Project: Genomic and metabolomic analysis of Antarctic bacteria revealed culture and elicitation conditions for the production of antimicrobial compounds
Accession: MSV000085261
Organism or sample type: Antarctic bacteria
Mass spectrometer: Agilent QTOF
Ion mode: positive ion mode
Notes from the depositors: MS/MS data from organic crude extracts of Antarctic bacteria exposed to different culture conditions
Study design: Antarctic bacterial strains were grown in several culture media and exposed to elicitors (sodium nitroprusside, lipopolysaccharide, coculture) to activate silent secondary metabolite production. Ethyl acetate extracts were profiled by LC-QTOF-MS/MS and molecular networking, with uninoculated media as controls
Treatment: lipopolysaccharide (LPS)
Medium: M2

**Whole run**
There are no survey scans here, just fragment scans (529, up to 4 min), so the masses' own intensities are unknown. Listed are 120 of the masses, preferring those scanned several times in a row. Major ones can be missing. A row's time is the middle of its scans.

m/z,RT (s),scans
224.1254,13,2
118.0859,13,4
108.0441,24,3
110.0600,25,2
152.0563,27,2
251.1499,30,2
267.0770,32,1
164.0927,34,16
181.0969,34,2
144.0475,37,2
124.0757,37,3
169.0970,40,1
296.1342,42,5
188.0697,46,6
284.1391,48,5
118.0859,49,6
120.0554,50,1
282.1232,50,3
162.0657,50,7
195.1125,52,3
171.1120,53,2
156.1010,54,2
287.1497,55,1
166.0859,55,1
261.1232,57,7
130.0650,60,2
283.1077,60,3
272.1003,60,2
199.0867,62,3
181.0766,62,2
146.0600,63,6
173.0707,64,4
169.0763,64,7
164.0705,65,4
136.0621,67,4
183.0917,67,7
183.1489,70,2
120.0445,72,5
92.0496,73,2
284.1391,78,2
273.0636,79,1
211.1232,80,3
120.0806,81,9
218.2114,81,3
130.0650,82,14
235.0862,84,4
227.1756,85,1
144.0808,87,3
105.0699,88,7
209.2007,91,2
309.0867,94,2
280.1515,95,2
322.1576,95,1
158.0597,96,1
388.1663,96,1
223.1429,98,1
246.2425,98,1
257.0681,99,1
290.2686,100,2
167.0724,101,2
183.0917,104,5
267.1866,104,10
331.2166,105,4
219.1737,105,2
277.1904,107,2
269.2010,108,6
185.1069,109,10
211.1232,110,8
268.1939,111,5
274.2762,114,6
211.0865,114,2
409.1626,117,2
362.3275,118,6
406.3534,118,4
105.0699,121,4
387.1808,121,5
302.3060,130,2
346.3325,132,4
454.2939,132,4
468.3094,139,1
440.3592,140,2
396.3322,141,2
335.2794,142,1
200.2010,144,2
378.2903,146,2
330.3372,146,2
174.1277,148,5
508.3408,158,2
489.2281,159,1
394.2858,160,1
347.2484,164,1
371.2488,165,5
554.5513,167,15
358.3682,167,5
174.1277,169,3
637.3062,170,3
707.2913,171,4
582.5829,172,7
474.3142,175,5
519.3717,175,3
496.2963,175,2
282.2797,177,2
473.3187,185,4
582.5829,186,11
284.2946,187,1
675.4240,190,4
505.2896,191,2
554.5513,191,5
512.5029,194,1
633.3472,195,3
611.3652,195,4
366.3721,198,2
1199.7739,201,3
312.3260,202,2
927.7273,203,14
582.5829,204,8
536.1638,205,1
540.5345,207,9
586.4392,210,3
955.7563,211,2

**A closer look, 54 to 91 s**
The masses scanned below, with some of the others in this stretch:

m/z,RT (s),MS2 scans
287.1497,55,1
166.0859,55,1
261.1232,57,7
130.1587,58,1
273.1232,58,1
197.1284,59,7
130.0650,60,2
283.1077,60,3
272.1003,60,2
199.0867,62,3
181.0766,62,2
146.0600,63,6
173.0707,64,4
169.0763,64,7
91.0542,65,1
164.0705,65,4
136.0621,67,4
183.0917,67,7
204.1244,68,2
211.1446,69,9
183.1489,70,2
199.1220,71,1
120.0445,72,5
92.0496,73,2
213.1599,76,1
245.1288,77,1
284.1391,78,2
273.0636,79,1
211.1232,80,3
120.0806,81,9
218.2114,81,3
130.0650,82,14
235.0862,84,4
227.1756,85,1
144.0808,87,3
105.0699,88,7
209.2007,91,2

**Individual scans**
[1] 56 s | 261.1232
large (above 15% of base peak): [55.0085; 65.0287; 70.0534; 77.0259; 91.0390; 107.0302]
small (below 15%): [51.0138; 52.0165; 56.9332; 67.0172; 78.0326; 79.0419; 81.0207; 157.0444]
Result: Likely cyclo(tyrosyl-prolyl), O=C1NC(Cc2ccc(O)cc2)C(=O)N2CCCC12 or a close isomer (C14H16N2O3, [M+H]+). Likely class: Carboxylic acids and derivatives. This scan alone may not settle the call.
Peak formulas, by exact mass: 52.0165 C3H2N+; 67.0172 C4H3O+ (C10H14N2O2 lost); 78.0326 C5H4N+ (C9H13NO3 lost); 91.0390 C3H7O3+ (C11H10N2 lost)

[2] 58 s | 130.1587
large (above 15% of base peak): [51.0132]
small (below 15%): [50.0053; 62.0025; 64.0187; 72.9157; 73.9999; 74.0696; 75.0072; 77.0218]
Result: Tentative composition C8H20N+. Some main peaks are unassigned, so the spectrum may be mixed.

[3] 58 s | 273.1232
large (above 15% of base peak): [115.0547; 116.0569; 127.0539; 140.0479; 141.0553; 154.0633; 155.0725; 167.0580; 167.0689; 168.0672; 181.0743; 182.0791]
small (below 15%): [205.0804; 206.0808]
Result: C15H17N2O3+; most likely C15H16N2O3 as [M+H]+. No structure assigned.
Peak formulas, by exact mass: 115.0547 C9H7+ (C6H10N2O3 lost); 127.0539 C10H7+ (C5H10N2O3 lost); 140.0479 C10H6N+ (C5H11NO3 lost); 141.0553 C7H9O3+ (C8H8N2 lost); 154.0633 C11H8N+ (C4H9NO3 lost); 167.0689 C9H11O3+ (C6H6N2 lost); 181.0743 C12H9N2+ (C3H8O3 lost); 206.0808 C11H12NO3+ (C4H5N lost)
Candidates for C15H16N2O3 [M+H]+, with the chance of each: OCC(O)C(O)Cc1nccc2c1[nH]c1ccccc12 (in silico) 0.11; 4-(9H-Pyrido[3,4-b]indol-1-yl)-1,2,4-butanetriol, OCC(O)CC(O)c1nccc2c1[nH]c1ccccc12 0.03; something else 0.86

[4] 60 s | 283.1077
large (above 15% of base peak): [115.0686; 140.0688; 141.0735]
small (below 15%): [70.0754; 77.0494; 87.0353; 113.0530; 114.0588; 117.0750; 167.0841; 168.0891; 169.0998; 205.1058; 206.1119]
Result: C16H15N2O3+; most likely C16H14N2O3 as [M+H]+. No structure assigned. Likely class: Harmala alkaloids. This scan alone may not settle the call.
Peak formulas, by exact mass: 140.0688 C7H10NO2+ (C9H5NO lost); 167.0841 C13H11+ (C3H4N2O3 lost); 169.0998 C13H13+ (C3H2N2O3 lost)

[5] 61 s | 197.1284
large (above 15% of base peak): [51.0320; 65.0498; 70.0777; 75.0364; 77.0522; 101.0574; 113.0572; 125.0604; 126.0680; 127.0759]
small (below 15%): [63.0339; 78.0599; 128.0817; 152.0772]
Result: Tentative composition C10H17N2O2+. This scan alone may not settle the call. Some main peaks are unassigned, so the spectrum may be mixed.

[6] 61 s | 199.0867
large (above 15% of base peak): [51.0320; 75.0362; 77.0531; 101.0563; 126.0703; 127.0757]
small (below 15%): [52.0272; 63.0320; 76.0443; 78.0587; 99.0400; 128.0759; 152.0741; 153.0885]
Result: Ion formula C12H11N2O+; adduct and structure open. This scan alone may not settle the call. Some main peaks are unassigned, so the spectrum may be mixed.

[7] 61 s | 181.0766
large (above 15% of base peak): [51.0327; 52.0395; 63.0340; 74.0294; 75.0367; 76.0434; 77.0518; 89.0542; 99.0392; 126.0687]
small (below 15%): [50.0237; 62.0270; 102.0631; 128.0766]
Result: Tentative composition C12H9N2+. This scan alone may not settle the call. Some main peaks are unassigned, so the spectrum may be mixed.

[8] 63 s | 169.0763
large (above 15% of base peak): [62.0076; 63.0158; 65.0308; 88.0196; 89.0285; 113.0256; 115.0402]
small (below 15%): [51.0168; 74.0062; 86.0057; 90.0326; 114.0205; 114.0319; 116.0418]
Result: Ion formula C11H9N2+; adduct and structure open. This scan alone may not settle the call. Some main peaks are unassigned, so the spectrum may be mixed.

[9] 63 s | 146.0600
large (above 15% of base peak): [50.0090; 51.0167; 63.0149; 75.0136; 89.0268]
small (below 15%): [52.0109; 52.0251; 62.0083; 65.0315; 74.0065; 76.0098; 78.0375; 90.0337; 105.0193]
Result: Ion formula C9H8NO+; adduct and structure open. Some main peaks are unassigned, so the spectrum may be mixed.

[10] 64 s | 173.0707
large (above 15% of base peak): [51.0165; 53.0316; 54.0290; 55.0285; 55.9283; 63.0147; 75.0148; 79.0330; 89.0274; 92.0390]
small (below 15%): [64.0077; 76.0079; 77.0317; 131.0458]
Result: Ion formula C10H9N2O+; adduct and structure open. This scan alone may not settle the call. Some main peaks are unassigned, so the spectrum may be mixed.

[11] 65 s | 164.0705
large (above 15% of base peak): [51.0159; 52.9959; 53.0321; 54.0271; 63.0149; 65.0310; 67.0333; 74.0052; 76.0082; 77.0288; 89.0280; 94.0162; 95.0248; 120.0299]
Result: Tentative composition C9H10NO2+. This scan alone may not settle the call. Some main peaks are unassigned, so the spectrum may be mixed.

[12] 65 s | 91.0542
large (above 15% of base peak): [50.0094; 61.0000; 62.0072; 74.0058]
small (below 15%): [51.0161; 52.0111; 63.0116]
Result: Tentative composition C7H7+. This scan alone may not settle the call. Some main peaks are unassigned, so the spectrum may be mixed.

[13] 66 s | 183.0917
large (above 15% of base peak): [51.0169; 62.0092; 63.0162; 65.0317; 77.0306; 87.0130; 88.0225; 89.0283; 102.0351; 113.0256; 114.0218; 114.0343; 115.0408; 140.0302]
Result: Tentative composition C12H11N2+. This scan alone may not settle the call. Some main peaks are unassigned, so the spectrum may be mixed.

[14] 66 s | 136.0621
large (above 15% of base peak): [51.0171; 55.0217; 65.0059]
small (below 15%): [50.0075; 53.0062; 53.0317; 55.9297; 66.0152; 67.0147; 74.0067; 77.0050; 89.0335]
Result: Tentative composition C5H6N5+. This scan alone may not settle the call. Some main peaks are unassigned, so the spectrum may be mixed.

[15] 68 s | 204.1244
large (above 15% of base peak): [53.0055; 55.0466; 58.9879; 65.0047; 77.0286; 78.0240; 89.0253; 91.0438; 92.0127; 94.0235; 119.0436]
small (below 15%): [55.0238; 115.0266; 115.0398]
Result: Tentative composition C10H14N5+. This scan alone may not settle the call. Some main peaks are unassigned, so the spectrum may be mixed.

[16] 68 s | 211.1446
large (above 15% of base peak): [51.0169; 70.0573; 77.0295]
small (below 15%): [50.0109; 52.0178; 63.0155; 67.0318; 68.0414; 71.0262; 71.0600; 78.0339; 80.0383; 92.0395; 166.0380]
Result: Tentative composition C11H19N2O2+. This scan alone may not settle the call. Some main peaks are unassigned, so the spectrum may be mixed.

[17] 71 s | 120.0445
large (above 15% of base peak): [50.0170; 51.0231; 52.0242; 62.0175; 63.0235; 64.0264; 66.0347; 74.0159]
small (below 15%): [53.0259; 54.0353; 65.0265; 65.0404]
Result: C7H6NO+; most likely C7H5NO as [M+H]+. No structure assigned.
Peak formulas, by exact mass: 51.0231 C4H3+ (C3H3NO lost); 63.0235 C5H3+ (C2H3NO lost); 66.0347 C4H4N+ (C3H2O lost)
Candidates for C7H5NO [M+H]+, with the chance of each: Anthranil, c1ccc2nocc2c1 0.24; Phenyl isocyanate, O=C=Nc1ccccc1 0.12; Benzisoxazole, c1ccc2oncc2c1 0.08; 7-azabicyclo[4.2.0]octa-1,3,5-trien-8-one, O=C1Nc2ccccc21 0.03; something else 0.53

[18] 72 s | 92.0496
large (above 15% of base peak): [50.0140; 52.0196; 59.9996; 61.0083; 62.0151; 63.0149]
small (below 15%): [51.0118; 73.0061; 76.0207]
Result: C6H6N+; most likely C6H5N as [M+H]+. No structure assigned.
Peak formulas, by exact mass: 52.0196 C3H2N+ (C3H4 lost)

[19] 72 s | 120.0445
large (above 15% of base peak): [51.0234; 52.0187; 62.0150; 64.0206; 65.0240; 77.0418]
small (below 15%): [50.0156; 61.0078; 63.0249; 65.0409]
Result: C7H6NO+; most likely C7H5NO as [M+H]+. No structure assigned.
Peak formulas, by exact mass: 51.0234 C4H3+ (C3H3NO lost); 52.0187 C3H2N+ (C4H4O lost)
Candidates for C7H5NO [M+H]+, with the chance of each: Anthranil, c1ccc2nocc2c1 0.24; Phenyl isocyanate, O=C=Nc1ccccc1 0.12; Benzisoxazole, c1ccc2oncc2c1 0.08; 7-azabicyclo[4.2.0]octa-1,3,5-trien-8-one, O=C1Nc2ccccc21 0.03; something else 0.53

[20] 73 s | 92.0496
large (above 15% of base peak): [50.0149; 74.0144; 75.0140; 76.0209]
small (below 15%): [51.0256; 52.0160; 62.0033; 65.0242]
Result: Ion formula C6H6N+; adduct and structure open. This scan alone may not settle the call.
Peak formulas, by exact mass: 62.0033 C4N+ (C2H6 lost)

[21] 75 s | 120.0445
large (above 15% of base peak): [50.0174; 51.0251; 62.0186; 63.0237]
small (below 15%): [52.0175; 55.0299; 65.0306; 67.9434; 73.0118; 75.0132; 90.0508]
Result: Ion formula C7H6NO+; adduct and structure open. This scan alone may not settle the call. Some main peaks are unassigned, so the spectrum may be mixed.

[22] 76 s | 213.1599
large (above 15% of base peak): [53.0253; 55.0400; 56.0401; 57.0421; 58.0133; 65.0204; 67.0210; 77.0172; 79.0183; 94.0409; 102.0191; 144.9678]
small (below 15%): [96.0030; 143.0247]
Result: Tentative composition C11H21N2O2+. This scan alone may not settle the call. Some main peaks are unassigned, so the spectrum may be mixed.

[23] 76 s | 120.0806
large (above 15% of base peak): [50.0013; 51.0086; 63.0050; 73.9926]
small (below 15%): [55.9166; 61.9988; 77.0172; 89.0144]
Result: Ion formula C8H10N+; adduct and structure open.
Peak formulas, by exact mass: 50.0013 C3N+ (C5H10 lost)

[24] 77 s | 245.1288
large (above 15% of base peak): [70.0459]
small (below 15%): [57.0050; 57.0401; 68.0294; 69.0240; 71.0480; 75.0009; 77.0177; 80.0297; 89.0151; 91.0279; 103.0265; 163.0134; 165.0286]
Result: Tentative composition C14H17N2O2+. This scan alone may not settle the call. Some main peaks are unassigned, so the spectrum may be mixed.

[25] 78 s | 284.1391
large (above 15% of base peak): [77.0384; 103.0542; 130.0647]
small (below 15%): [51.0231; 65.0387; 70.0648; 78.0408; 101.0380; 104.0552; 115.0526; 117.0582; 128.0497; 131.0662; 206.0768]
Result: Tentative: cyclo(L-Trp-L-Pro) (C16H17N3O2, [M+H]+), O=C1NC(Cc2c[nH]c3ccccc23)C(=O)N2CCCC12, or a close isomer. Compound class: Organic acids and derivatives > Carboxylic acids and derivatives.
Peak formulas, by exact mass: 51.0231 C4H3+; 65.0387 C5H5+; 70.0648 C4H8N+; 77.0384 C6H5+; 103.0542 C8H7+ (C8H11N3O2 lost); 115.0526 C9H7+ (C7H11N3O2 lost); 128.0497 C9H6N+ (C7H12N2O2 lost); 130.0647 C9H8N+ (C7H10N2O2 lost)

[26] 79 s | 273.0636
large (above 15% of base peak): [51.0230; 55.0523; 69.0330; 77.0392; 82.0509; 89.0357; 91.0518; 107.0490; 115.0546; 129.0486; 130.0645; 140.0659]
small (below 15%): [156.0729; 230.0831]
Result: Fragments with one fitting formula: 115.0546 C9H7+, 77.0392 C6H5+, 51.0230 C4H3+. No confident formula. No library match.

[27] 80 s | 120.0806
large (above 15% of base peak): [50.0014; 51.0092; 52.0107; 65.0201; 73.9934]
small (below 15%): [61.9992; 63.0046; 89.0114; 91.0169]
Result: Ion formula C8H10N+; adduct and structure open.
Peak formulas, by exact mass: 50.0014 C3N+ (C5H10 lost)

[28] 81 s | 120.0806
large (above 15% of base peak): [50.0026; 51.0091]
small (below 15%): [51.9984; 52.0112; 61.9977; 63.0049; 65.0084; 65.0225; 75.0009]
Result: Ion formula C8H10N+; adduct and structure open.
Peak formulas, by exact mass: 50.0026 C3N+ (C5H10 lost)

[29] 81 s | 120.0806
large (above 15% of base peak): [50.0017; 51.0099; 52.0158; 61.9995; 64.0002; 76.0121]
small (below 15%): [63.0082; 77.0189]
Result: Ion formula C8H10N+; adduct and structure open.
Peak formulas, by exact mass: 50.0017 C3N+ (C5H10 lost)

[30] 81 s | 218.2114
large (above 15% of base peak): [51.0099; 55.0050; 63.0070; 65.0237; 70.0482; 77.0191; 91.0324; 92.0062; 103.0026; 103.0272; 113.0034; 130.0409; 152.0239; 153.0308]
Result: Tentative composition C12H28NO2+. This scan alone may not settle the call. Some main peaks are unassigned, so the spectrum may be mixed.

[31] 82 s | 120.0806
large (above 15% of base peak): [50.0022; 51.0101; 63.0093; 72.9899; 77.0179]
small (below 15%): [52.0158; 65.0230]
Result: Ion formula C8H10N+; adduct and structure open.
Peak formulas, by exact mass: 50.0022 C3N+ (C5H10 lost)

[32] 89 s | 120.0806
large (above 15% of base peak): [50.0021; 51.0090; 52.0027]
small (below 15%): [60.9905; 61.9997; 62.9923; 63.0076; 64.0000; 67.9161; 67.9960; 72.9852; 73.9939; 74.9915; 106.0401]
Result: Ion formula C8H10N+; adduct and structure open. This scan alone may not settle the call.
Peak formulas, by exact mass: 50.0021 C3N+ (C5H10 lost)

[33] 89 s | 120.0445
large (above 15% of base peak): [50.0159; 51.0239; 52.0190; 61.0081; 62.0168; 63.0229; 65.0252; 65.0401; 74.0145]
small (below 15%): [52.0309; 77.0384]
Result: C7H6NO+; most likely C7H5NO as [M+H]+. No structure assigned.
Peak formulas, by exact mass: 51.0239 C4H3+ (C3H3NO lost); 52.0190 C3H2N+ (C4H4O lost); 63.0229 C5H3+ (C2H3NO lost); 77.0384 C6H5+ (HNCO lost)
Candidates for C7H5NO [M+H]+, with the chance of each: Anthranil, c1ccc2nocc2c1 0.19; Phenyl isocyanate, O=C=Nc1ccccc1 0.15; Benzisoxazole, c1ccc2oncc2c1 0.06; something else 0.60

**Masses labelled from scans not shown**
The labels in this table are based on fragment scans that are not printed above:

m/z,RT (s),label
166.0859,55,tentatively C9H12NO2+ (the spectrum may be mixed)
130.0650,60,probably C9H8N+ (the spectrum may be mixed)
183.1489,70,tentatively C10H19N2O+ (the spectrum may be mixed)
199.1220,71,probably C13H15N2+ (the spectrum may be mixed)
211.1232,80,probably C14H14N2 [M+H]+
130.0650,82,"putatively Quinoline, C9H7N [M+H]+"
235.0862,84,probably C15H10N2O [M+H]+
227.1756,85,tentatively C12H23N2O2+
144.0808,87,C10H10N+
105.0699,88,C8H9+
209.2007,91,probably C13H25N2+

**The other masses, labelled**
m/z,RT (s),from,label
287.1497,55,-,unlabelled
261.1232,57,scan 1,"likely cyclo(tyrosyl-prolyl) or an isomer, C14H16N2O3 [M+H]+"
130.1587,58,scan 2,tentatively C8H20N+ (the spectrum may be mixed)
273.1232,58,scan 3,probably C15H16N2O3 [M+H]+
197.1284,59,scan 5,tentatively C10H17N2O2+ (the spectrum may be mixed)
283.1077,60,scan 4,probably C16H14N2O3 [M+H]+
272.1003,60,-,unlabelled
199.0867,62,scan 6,probably C12H11N2O+ (the spectrum may be mixed)
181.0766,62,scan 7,tentatively C12H9N2+ (the spectrum may be mixed)
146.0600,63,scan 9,probably C9H8NO+ (the spectrum may be mixed)
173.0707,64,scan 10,probably C10H9N2O+ (the spectrum may be mixed)
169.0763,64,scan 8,probably C11H9N2+ (the spectrum may be mixed)
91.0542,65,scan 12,tentatively C7H7+ (the spectrum may be mixed)
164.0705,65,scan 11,tentatively C9H10NO2+ (the spectrum may be mixed)
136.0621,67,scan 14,tentatively C5H6N5+ (the spectrum may be mixed)
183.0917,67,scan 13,tentatively C12H11N2+ (the spectrum may be mixed)
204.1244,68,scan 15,tentatively C10H14N5+ (the spectrum may be mixed)
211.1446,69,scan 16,tentatively C11H19N2O2+ (the spectrum may be mixed)
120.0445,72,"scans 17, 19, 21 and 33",probably C7H5NO [M+H]+
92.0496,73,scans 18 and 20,probably C6H5N [M+H]+
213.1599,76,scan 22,tentatively C11H21N2O2+ (the spectrum may be mixed)
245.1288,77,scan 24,tentatively C14H17N2O2+ (the spectrum may be mixed)
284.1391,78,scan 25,"tentatively cyclo(L-Trp-L-Pro) or an isomer, C16H17N3O2 [M+H]+"
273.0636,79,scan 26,unlabelled
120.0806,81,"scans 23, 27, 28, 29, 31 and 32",C8H10N+
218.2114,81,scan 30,tentatively C12H28NO2+ (the spectrum may be mixed)